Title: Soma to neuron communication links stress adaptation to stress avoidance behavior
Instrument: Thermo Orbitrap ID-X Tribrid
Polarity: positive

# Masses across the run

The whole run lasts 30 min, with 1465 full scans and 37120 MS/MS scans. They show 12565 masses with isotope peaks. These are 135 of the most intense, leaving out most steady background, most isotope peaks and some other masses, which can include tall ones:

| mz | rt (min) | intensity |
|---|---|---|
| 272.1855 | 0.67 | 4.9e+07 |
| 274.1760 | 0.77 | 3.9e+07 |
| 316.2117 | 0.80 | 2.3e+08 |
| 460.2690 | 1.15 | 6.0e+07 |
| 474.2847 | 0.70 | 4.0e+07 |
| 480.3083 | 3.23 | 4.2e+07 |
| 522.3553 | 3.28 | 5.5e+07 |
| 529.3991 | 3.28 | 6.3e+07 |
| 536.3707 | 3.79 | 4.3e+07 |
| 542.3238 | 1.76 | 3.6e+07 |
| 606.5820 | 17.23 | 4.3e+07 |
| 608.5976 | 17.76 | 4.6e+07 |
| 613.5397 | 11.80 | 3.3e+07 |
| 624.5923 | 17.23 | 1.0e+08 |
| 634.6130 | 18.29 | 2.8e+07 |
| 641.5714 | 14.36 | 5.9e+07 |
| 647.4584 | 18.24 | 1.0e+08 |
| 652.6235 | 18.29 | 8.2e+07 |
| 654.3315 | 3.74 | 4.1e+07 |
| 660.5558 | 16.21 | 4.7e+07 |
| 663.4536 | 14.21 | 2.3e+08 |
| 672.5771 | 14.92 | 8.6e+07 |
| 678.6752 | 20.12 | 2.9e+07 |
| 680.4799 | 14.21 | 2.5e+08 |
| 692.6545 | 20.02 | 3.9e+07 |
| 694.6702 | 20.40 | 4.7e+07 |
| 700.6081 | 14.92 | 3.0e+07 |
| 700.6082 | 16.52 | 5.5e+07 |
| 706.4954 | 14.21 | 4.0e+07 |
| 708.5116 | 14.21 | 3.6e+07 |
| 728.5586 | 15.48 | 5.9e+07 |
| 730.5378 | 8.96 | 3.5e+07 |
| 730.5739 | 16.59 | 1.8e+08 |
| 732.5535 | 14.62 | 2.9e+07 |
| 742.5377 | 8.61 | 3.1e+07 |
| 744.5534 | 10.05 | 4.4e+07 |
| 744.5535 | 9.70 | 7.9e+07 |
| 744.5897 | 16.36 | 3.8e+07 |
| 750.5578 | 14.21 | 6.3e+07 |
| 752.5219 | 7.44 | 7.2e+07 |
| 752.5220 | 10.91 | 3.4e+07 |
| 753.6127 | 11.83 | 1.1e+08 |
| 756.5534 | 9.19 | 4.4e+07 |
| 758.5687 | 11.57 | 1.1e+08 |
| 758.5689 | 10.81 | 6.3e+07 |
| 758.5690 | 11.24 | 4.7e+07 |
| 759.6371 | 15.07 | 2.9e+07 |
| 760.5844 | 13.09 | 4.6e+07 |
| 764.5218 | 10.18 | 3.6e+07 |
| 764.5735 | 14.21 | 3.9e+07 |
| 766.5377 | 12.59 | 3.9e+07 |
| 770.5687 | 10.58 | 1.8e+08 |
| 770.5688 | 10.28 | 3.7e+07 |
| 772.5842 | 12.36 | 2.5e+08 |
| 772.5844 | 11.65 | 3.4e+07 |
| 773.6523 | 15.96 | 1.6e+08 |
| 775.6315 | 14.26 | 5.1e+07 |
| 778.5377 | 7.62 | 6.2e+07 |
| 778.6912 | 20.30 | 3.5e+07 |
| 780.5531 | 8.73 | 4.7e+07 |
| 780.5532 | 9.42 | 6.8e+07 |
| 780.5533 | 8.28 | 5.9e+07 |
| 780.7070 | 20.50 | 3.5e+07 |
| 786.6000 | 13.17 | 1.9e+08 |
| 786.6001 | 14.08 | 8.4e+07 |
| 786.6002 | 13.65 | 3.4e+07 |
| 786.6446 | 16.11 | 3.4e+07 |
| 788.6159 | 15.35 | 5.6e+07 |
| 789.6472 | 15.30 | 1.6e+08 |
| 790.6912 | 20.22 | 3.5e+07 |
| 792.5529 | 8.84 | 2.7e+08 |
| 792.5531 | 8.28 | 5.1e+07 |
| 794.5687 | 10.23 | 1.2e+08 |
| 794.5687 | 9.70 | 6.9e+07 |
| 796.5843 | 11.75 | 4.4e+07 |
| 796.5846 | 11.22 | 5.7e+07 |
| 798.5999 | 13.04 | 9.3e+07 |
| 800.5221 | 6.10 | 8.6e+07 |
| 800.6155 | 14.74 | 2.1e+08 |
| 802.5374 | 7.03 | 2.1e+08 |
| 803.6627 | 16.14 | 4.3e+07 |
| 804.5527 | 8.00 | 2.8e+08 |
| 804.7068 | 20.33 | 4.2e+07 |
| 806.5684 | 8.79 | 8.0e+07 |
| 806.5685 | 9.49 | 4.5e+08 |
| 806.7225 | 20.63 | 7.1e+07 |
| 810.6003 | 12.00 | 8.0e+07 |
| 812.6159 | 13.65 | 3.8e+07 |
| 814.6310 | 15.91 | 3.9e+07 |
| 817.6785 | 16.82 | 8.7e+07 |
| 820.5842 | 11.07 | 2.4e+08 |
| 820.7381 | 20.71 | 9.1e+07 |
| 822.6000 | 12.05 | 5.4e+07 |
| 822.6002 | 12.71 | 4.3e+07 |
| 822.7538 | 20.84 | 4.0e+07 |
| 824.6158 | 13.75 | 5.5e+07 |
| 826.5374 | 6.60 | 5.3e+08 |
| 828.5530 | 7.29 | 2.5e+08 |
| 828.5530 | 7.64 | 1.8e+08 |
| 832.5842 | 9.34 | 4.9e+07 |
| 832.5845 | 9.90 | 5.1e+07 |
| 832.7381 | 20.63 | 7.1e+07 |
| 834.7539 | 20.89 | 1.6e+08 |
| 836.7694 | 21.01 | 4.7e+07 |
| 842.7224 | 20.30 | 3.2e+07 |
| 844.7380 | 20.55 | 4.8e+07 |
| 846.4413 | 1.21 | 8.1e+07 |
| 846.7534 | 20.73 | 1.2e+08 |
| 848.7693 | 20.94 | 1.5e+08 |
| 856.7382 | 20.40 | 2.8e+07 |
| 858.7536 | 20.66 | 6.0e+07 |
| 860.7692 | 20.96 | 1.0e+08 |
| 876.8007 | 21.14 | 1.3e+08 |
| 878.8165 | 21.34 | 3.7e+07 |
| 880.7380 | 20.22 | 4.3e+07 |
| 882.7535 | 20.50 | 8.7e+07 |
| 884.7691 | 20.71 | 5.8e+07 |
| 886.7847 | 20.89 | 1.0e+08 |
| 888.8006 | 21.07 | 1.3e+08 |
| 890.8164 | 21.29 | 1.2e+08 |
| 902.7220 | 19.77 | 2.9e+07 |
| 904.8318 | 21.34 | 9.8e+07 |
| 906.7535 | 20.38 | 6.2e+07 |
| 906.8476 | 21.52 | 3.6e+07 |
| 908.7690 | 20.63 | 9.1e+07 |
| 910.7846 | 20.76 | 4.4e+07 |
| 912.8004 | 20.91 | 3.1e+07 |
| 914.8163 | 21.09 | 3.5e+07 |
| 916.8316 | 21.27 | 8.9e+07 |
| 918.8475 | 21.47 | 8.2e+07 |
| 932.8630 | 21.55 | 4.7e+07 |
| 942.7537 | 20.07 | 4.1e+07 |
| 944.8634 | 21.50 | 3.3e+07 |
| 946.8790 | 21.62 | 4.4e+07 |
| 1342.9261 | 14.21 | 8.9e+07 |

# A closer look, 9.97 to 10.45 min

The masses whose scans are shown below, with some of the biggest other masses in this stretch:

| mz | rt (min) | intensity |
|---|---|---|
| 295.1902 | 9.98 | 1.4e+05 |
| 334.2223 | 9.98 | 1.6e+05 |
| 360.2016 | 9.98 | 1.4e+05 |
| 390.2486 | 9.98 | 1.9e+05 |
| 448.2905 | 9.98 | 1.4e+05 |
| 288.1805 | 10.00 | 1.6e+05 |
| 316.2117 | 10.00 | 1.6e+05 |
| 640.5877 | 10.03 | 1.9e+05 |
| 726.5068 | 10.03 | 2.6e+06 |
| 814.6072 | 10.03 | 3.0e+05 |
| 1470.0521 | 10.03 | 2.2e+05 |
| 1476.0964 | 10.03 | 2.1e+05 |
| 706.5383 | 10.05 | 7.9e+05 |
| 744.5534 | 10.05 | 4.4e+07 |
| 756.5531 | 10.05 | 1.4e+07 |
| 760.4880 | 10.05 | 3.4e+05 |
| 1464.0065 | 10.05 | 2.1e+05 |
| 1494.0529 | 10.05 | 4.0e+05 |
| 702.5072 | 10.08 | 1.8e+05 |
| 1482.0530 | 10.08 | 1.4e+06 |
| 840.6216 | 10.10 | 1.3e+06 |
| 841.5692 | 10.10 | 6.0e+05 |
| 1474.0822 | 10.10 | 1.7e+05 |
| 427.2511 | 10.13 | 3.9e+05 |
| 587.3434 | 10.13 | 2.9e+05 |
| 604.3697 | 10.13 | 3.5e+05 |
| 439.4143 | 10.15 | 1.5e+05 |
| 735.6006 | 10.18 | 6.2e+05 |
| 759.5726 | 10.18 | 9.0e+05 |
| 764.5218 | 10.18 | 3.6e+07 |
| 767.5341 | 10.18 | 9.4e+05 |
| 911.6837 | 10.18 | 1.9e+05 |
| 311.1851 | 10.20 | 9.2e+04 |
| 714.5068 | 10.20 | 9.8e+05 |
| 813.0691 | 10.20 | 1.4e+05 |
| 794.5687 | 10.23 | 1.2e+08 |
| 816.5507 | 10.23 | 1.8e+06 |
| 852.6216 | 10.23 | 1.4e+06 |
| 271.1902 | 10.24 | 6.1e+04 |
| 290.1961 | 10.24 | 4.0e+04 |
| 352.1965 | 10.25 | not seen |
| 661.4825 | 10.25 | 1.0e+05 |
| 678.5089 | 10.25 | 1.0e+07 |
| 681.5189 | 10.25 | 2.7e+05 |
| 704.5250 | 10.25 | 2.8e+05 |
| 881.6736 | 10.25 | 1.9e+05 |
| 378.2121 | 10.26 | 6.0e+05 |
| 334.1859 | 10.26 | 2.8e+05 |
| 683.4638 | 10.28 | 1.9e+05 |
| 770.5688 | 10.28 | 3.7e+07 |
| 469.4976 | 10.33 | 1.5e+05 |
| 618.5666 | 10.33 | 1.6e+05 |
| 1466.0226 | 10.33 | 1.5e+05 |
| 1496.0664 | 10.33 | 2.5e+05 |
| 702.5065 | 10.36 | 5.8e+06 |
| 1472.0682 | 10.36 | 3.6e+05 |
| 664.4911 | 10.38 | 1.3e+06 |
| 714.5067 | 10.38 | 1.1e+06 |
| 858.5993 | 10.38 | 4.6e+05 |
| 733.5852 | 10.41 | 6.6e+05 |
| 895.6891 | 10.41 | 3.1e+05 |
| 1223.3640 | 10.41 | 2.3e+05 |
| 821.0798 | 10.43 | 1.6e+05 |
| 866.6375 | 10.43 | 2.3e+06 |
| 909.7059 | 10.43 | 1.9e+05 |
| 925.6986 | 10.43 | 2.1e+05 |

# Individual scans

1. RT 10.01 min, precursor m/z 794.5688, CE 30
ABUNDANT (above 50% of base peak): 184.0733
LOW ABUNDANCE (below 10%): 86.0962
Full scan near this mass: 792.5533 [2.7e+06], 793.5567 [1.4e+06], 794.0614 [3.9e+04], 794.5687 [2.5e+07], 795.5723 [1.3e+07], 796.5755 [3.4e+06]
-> C45H81NO8P+; most likely C45H80NO8P as [M+H]+. No structure assigned.

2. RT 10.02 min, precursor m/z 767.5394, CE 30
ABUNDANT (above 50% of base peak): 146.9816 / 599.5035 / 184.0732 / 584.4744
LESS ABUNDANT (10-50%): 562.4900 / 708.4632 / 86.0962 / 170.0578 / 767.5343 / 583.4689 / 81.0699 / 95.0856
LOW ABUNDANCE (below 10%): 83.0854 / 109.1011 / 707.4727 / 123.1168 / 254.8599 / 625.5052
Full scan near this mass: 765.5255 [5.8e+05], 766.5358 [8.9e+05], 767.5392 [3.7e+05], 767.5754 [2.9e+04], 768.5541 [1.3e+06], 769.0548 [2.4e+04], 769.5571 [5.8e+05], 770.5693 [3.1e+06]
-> Precursor loses C3H9N to 708.4632. Best ion formula, uncertain: C41H78NNaO8P+.

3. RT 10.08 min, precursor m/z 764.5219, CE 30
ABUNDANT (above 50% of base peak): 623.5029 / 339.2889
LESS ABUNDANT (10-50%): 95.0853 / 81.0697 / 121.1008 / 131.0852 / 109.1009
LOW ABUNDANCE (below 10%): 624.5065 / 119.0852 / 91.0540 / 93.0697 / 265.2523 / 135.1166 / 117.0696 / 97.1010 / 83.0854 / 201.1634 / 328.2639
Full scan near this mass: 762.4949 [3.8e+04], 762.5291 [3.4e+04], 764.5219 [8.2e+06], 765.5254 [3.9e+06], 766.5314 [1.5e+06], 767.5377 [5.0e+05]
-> Fragment formulas: 623.5029 C41H67O4+, 339.2889 C21H39O3+, 95.0853 C7H11+, 81.0697 C6H9+. [M+H]+ of PE 38:6, C43H74NO8P (rule-based lipid annotation). Sum composition; the individual chains are not resolved.

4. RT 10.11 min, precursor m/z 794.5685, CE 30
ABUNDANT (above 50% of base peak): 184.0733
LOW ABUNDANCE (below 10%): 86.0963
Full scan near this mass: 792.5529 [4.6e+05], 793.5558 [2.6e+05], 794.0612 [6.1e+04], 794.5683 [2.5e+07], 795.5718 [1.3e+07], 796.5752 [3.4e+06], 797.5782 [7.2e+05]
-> C45H81NO8P+; most likely C45H80NO8P as [M+H]+. No structure assigned. Likely class: Glycerophospholipids.

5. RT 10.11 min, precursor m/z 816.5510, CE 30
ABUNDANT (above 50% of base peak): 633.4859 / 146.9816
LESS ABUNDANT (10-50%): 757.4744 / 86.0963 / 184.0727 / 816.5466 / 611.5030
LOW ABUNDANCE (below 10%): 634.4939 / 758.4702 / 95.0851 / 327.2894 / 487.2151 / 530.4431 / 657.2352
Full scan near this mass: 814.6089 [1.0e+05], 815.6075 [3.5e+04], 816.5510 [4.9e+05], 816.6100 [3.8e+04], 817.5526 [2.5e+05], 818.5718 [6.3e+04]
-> Assigned product ions: 757.4744 C42H71NaO8P+, 633.4859 C42H65O4+, 146.9816 C2H5NaO4P+, 86.0963 C5H12N+. C45H80NNaO8P+; most likely C45H80NO8P as [M+Na]+. No structure assigned. Likely class: Glycerophospholipids.

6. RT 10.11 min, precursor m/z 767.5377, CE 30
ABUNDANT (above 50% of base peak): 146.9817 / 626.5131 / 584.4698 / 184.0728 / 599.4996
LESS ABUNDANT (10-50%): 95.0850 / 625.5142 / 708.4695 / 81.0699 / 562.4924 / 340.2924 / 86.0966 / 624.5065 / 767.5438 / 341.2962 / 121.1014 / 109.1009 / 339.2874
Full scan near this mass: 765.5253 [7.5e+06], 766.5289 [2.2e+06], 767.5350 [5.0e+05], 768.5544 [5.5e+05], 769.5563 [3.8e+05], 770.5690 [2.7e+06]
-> Best ion formula, uncertain: C41H78NNaO8P+. What was isolated is the M+1 isotope of that ion.

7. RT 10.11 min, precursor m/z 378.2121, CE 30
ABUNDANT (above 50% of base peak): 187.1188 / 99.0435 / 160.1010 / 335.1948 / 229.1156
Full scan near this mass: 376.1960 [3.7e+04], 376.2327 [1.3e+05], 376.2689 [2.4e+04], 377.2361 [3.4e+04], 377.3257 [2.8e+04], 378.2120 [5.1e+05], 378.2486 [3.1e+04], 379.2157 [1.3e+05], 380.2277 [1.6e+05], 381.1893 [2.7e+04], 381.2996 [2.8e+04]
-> The ion is C17H32NO8+. A better scan would help confirm this.

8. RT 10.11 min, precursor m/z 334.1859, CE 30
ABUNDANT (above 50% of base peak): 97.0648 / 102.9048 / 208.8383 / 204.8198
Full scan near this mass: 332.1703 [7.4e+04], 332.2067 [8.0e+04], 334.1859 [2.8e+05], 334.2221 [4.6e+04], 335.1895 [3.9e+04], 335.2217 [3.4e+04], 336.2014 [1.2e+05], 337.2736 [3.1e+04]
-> Best ion formula, uncertain: C15H28NO7+. A better scan would help confirm this. Much of the strong signal is not assigned to this ion.

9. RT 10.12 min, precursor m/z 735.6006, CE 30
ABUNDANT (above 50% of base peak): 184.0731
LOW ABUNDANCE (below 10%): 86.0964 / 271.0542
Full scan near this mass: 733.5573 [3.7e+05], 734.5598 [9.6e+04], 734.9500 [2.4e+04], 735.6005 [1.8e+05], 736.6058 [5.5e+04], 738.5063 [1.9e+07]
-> Tentatively the lipid SM 35:0;O3 (C40H83N2O7P, [M+H]+).

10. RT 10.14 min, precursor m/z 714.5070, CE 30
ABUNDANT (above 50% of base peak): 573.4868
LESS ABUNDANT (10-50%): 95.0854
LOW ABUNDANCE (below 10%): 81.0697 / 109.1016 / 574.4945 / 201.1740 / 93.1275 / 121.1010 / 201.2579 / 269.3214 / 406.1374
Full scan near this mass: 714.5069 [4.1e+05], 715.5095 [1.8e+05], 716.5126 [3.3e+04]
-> Level 3: PE 34:3 | C39H72NO8P | [M+H]+. Only the total of carbons and double bonds is known.

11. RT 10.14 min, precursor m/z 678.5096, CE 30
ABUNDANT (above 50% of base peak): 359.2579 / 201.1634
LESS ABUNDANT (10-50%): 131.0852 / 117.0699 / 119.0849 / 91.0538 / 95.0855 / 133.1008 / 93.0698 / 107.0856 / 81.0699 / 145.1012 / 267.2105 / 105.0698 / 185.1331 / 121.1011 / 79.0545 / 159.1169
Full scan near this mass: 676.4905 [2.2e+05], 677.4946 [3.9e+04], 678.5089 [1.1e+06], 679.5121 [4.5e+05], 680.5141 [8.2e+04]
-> Assigned ions: 359.2579 C23H35O3+, 201.1634 C15H21+, 131.0852 C10H11+. Best ion formula, uncertain: C43H68NO5+.

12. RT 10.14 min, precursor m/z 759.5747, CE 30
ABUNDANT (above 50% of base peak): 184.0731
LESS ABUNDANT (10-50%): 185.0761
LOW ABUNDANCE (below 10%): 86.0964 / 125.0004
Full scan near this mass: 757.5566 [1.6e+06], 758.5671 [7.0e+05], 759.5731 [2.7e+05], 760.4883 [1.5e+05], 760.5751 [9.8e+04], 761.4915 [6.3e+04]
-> Tentatively the lipid PC 34:2 (C42H80NO8P, [M+H]+). What was isolated is the M+1 isotope of that ion.

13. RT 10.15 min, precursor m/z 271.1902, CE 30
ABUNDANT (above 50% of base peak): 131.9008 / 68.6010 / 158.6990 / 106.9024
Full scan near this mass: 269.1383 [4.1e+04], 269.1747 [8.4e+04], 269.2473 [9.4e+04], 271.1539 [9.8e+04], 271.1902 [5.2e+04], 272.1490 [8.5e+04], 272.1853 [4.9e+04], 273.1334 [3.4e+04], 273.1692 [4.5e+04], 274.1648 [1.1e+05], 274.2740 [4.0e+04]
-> Best ion formula, uncertain: C15H27O4+. This ion alone may not settle the call. Much of the strong signal is not assigned to this ion. The spectrum may be mixed.

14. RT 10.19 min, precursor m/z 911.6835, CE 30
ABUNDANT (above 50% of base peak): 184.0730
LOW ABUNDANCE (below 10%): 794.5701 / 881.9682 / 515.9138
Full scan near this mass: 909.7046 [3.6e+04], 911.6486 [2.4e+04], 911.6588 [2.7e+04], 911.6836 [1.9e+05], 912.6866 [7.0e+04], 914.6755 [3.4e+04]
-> Best ion formula, uncertain: C51H96N2O9P+.

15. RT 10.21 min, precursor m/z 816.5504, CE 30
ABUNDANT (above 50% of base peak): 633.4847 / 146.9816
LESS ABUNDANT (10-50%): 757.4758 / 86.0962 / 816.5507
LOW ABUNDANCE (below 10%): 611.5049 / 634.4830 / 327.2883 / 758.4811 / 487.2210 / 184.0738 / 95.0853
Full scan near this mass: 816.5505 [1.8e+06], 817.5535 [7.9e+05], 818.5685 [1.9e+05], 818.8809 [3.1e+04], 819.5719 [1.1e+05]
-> Precursor loses C3H9N to 757.4758. Fragments: 757.4758 C42H71NaO8P+, 146.9816 C2H5NaO4P+, 86.0962 C5H12N+. C45H80NNaO8P+; most likely C45H80NO8P as [M+Na]+. No structure assigned. Likely class: Glycerophospholipids.

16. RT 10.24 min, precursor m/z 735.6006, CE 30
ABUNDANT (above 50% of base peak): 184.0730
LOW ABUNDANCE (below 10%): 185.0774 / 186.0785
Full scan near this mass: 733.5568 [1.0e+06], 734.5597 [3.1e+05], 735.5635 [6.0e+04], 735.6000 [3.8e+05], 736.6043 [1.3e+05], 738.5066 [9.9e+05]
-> Tentatively the lipid SM 35:0;O3 (C40H83N2O7P, [M+H]+).

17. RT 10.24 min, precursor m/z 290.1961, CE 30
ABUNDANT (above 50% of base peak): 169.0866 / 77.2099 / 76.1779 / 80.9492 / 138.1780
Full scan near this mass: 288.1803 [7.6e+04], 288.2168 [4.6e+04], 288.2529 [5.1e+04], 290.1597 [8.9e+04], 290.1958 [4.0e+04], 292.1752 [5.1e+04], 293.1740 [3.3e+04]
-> Best ion formula, uncertain: C14H28NO5+. A better scan would help confirm this. Much of the strong signal is not assigned to this ion. The spectrum may be mixed.

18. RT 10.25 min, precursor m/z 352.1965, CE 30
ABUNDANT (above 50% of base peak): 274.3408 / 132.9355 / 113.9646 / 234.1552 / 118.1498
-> Best ion formula, uncertain: C15H30NO8+. This ion alone may not settle the call. Much of the strong signal is not assigned to this ion.

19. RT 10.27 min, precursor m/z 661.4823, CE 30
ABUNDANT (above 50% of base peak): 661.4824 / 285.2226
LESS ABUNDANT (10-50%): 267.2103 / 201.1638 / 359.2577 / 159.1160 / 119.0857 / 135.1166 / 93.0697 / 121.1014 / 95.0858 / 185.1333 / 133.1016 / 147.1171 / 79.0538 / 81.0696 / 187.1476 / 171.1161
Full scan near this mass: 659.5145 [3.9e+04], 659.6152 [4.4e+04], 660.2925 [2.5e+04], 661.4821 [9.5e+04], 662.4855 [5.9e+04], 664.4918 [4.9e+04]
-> Comes out with scan 11, and together they fit one molecule, C43H64O5, as [M+NH4]+ there and [M+H]+ here. From this scan alone: Low-mass fragments fit 159.1160 C12H15+, 135.1166 C10H15+, 121.1014 C9H13+, 119.0857 C9H11+, 93.0697 C7H9+.

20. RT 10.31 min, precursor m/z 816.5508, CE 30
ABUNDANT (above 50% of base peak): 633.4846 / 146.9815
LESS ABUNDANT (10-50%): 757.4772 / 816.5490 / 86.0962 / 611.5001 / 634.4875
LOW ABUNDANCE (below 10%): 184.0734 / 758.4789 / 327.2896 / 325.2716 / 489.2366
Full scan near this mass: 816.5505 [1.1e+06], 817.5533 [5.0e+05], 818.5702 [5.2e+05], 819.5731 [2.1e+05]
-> Precursor loses C3H9N to 757.4772. Fragments: 757.4772 C42H71NaO8P+, 146.9815 C2H5NaO4P+, 86.0962 C5H12N+. C45H80NNaO8P+; most likely C45H80NO8P as [M+Na]+. No structure assigned. Likely class: Glycerophospholipids.

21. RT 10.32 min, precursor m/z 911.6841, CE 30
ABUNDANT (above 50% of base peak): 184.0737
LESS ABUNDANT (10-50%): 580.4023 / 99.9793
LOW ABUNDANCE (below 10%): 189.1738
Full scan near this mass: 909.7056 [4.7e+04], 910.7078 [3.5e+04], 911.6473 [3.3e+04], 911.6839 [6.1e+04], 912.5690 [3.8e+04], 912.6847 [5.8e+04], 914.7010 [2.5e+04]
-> Tentatively the lipid PS O-45:5 (C51H92NO9P, [M+NH4]+).

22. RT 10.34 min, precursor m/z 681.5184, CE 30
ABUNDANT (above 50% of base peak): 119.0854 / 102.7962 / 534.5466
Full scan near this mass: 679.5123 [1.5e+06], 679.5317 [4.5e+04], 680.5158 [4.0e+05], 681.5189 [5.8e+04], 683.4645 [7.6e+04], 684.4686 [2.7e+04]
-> Best ion formula, uncertain: C35H74N2O8P+. This ion alone may not settle the call.

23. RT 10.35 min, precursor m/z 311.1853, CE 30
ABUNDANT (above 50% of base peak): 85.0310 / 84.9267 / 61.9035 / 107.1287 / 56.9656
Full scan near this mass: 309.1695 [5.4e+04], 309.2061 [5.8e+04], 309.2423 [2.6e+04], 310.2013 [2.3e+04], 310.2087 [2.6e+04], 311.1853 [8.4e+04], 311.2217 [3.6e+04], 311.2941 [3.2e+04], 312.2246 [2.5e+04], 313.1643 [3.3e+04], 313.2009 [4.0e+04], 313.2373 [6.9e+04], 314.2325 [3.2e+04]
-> Best ion formula, uncertain: C17H27O5+. This ion alone may not settle the call. Much of the strong signal is not assigned to this ion.

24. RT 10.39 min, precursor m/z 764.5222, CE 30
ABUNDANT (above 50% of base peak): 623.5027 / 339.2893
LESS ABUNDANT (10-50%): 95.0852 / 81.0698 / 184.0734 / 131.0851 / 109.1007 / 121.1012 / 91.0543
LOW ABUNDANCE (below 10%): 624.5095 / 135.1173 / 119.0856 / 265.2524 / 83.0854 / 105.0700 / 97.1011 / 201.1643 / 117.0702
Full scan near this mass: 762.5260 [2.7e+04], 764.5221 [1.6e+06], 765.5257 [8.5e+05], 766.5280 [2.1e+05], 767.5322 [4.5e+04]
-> Peaks explained: 623.5027 C41H67O4+, 339.2893 C21H39O3+, 95.0852 C7H11+. The ion is C43H75NO8P+. Likely class: Glycerophospholipids.

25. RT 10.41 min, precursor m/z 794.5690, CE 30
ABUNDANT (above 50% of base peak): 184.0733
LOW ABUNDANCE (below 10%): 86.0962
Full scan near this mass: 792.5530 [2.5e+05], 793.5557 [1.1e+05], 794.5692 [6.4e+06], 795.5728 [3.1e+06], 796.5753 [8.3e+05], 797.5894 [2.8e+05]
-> C45H81NO8P+; most likely C45H80NO8P as [M+H]+. No structure assigned. Likely class: Glycerophospholipids.

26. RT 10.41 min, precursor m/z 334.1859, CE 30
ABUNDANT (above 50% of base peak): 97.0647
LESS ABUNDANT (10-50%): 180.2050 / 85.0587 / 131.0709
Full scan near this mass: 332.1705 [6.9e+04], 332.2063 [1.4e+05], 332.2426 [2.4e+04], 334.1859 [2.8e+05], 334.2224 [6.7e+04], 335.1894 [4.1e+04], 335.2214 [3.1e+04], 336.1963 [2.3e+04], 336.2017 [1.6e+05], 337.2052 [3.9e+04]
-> C15H28NO7+; most likely C15H24O7 as [M+NH4]+. No structure assigned. A better scan would help confirm this.

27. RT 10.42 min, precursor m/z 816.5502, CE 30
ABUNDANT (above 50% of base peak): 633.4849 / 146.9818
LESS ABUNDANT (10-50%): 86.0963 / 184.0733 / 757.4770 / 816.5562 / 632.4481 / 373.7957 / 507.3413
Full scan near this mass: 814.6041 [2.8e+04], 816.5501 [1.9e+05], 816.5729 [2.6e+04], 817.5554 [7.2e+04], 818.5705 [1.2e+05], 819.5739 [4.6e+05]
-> Precursor loses C3H9N to 757.4770. C45H80NNaO8P+; most likely C45H80NO8P as [M+Na]+. No structure assigned. Likely class: Glycerophospholipids.

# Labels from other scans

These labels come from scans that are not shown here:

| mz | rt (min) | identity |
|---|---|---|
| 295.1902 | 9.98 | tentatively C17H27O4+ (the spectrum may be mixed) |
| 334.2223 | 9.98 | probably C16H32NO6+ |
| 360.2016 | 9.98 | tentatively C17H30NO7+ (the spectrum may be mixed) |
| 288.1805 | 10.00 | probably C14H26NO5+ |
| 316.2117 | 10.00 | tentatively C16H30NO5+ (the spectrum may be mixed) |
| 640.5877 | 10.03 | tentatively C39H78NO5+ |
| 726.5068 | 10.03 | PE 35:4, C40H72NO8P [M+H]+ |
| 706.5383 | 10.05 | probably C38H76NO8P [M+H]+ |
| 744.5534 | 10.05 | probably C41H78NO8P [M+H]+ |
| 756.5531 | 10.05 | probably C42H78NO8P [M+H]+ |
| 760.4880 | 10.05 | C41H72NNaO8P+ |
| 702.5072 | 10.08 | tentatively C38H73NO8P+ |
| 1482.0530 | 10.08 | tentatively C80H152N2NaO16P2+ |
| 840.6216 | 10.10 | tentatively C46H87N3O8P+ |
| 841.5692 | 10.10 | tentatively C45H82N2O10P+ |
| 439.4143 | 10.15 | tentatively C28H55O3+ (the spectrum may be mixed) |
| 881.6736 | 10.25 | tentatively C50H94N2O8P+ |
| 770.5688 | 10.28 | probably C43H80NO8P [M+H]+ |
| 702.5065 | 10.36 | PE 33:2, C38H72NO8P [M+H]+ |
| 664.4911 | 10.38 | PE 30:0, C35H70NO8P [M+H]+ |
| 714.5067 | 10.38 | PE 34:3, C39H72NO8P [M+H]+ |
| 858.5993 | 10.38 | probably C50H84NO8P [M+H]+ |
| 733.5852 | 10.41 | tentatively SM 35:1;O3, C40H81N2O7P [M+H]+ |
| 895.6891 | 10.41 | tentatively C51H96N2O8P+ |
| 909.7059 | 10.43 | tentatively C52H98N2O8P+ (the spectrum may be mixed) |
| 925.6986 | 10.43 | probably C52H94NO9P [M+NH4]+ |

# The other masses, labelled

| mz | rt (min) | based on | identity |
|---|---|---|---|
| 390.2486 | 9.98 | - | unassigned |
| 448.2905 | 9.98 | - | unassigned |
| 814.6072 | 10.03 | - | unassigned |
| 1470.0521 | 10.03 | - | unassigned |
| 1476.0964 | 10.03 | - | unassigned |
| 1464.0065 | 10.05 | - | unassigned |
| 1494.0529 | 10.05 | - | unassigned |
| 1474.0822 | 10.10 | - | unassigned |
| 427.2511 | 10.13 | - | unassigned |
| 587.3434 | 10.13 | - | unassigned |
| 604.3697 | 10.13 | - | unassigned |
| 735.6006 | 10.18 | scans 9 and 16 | tentatively SM 35:0;O3, C40H83N2O7P [M+H]+ |
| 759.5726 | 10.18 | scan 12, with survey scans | probably an isotope peak of 758.5644 |
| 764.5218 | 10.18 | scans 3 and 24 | PE 38:6, C43H74NO8P [M+H]+ |
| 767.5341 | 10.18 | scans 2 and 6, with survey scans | probably an isotope peak of 764.5218 |
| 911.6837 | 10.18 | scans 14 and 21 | tentatively PS O-45:5, C51H92NO9P [M+NH4]+ |
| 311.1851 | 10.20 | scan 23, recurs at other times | tentatively C17H27O5+ (the spectrum may be mixed) (perhaps background, or a peak's tail) |
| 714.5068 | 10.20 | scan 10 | PE 34:3, C39H72NO8P [M+H]+ |
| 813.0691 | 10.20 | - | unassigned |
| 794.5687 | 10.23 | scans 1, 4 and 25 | probably C45H80NO8P [M+H]+ |
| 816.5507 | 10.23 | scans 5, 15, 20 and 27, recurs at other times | probably C45H80NO8P [M+Na]+ (perhaps background, or a peak's tail) |
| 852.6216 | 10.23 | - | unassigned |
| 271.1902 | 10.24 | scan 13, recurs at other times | tentatively C15H27O4+ (the spectrum may be mixed) (perhaps background, or a peak's tail) |
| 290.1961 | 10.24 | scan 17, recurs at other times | tentatively C14H28NO5+ (the spectrum may be mixed) (perhaps background, or a peak's tail) |
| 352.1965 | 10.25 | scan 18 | tentatively C15H30NO8+ (the spectrum may be mixed) (not in the survey scan, so doubtful) |
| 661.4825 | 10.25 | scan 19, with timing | probably [M+H]+ of the molecule that gives 678.5089 (tentatively C43H64O5) |
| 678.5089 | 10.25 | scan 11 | tentatively C43H68NO5+, which with 661.4825 and 683.4638 fits [M+NH4]+ of C43H64O5 |
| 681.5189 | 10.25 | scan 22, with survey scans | probably an isotope peak of 678.5089, and not the ion that its scan alone suggests |
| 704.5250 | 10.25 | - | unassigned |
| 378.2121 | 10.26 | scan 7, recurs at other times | probably C17H32NO8+ (perhaps background, or a peak's tail) |
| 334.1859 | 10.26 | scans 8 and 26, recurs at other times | probably C15H24O7 [M+NH4]+ (perhaps background, or a peak's tail) |
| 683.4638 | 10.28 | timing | probably [M+Na]+ of the molecule that gives 678.5089 (tentatively C43H64O5) |
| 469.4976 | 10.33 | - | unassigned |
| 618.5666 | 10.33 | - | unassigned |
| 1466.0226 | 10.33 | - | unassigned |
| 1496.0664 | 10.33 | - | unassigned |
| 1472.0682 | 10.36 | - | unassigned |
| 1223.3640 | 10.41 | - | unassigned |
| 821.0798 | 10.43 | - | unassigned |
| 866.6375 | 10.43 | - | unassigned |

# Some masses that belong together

- At 10.25 min, 3 masses probably come from one molecule, C43H64O5: 678.5089 [M+NH4]+, 661.4825 [M+H]+ and 683.4638 [M+Na]+.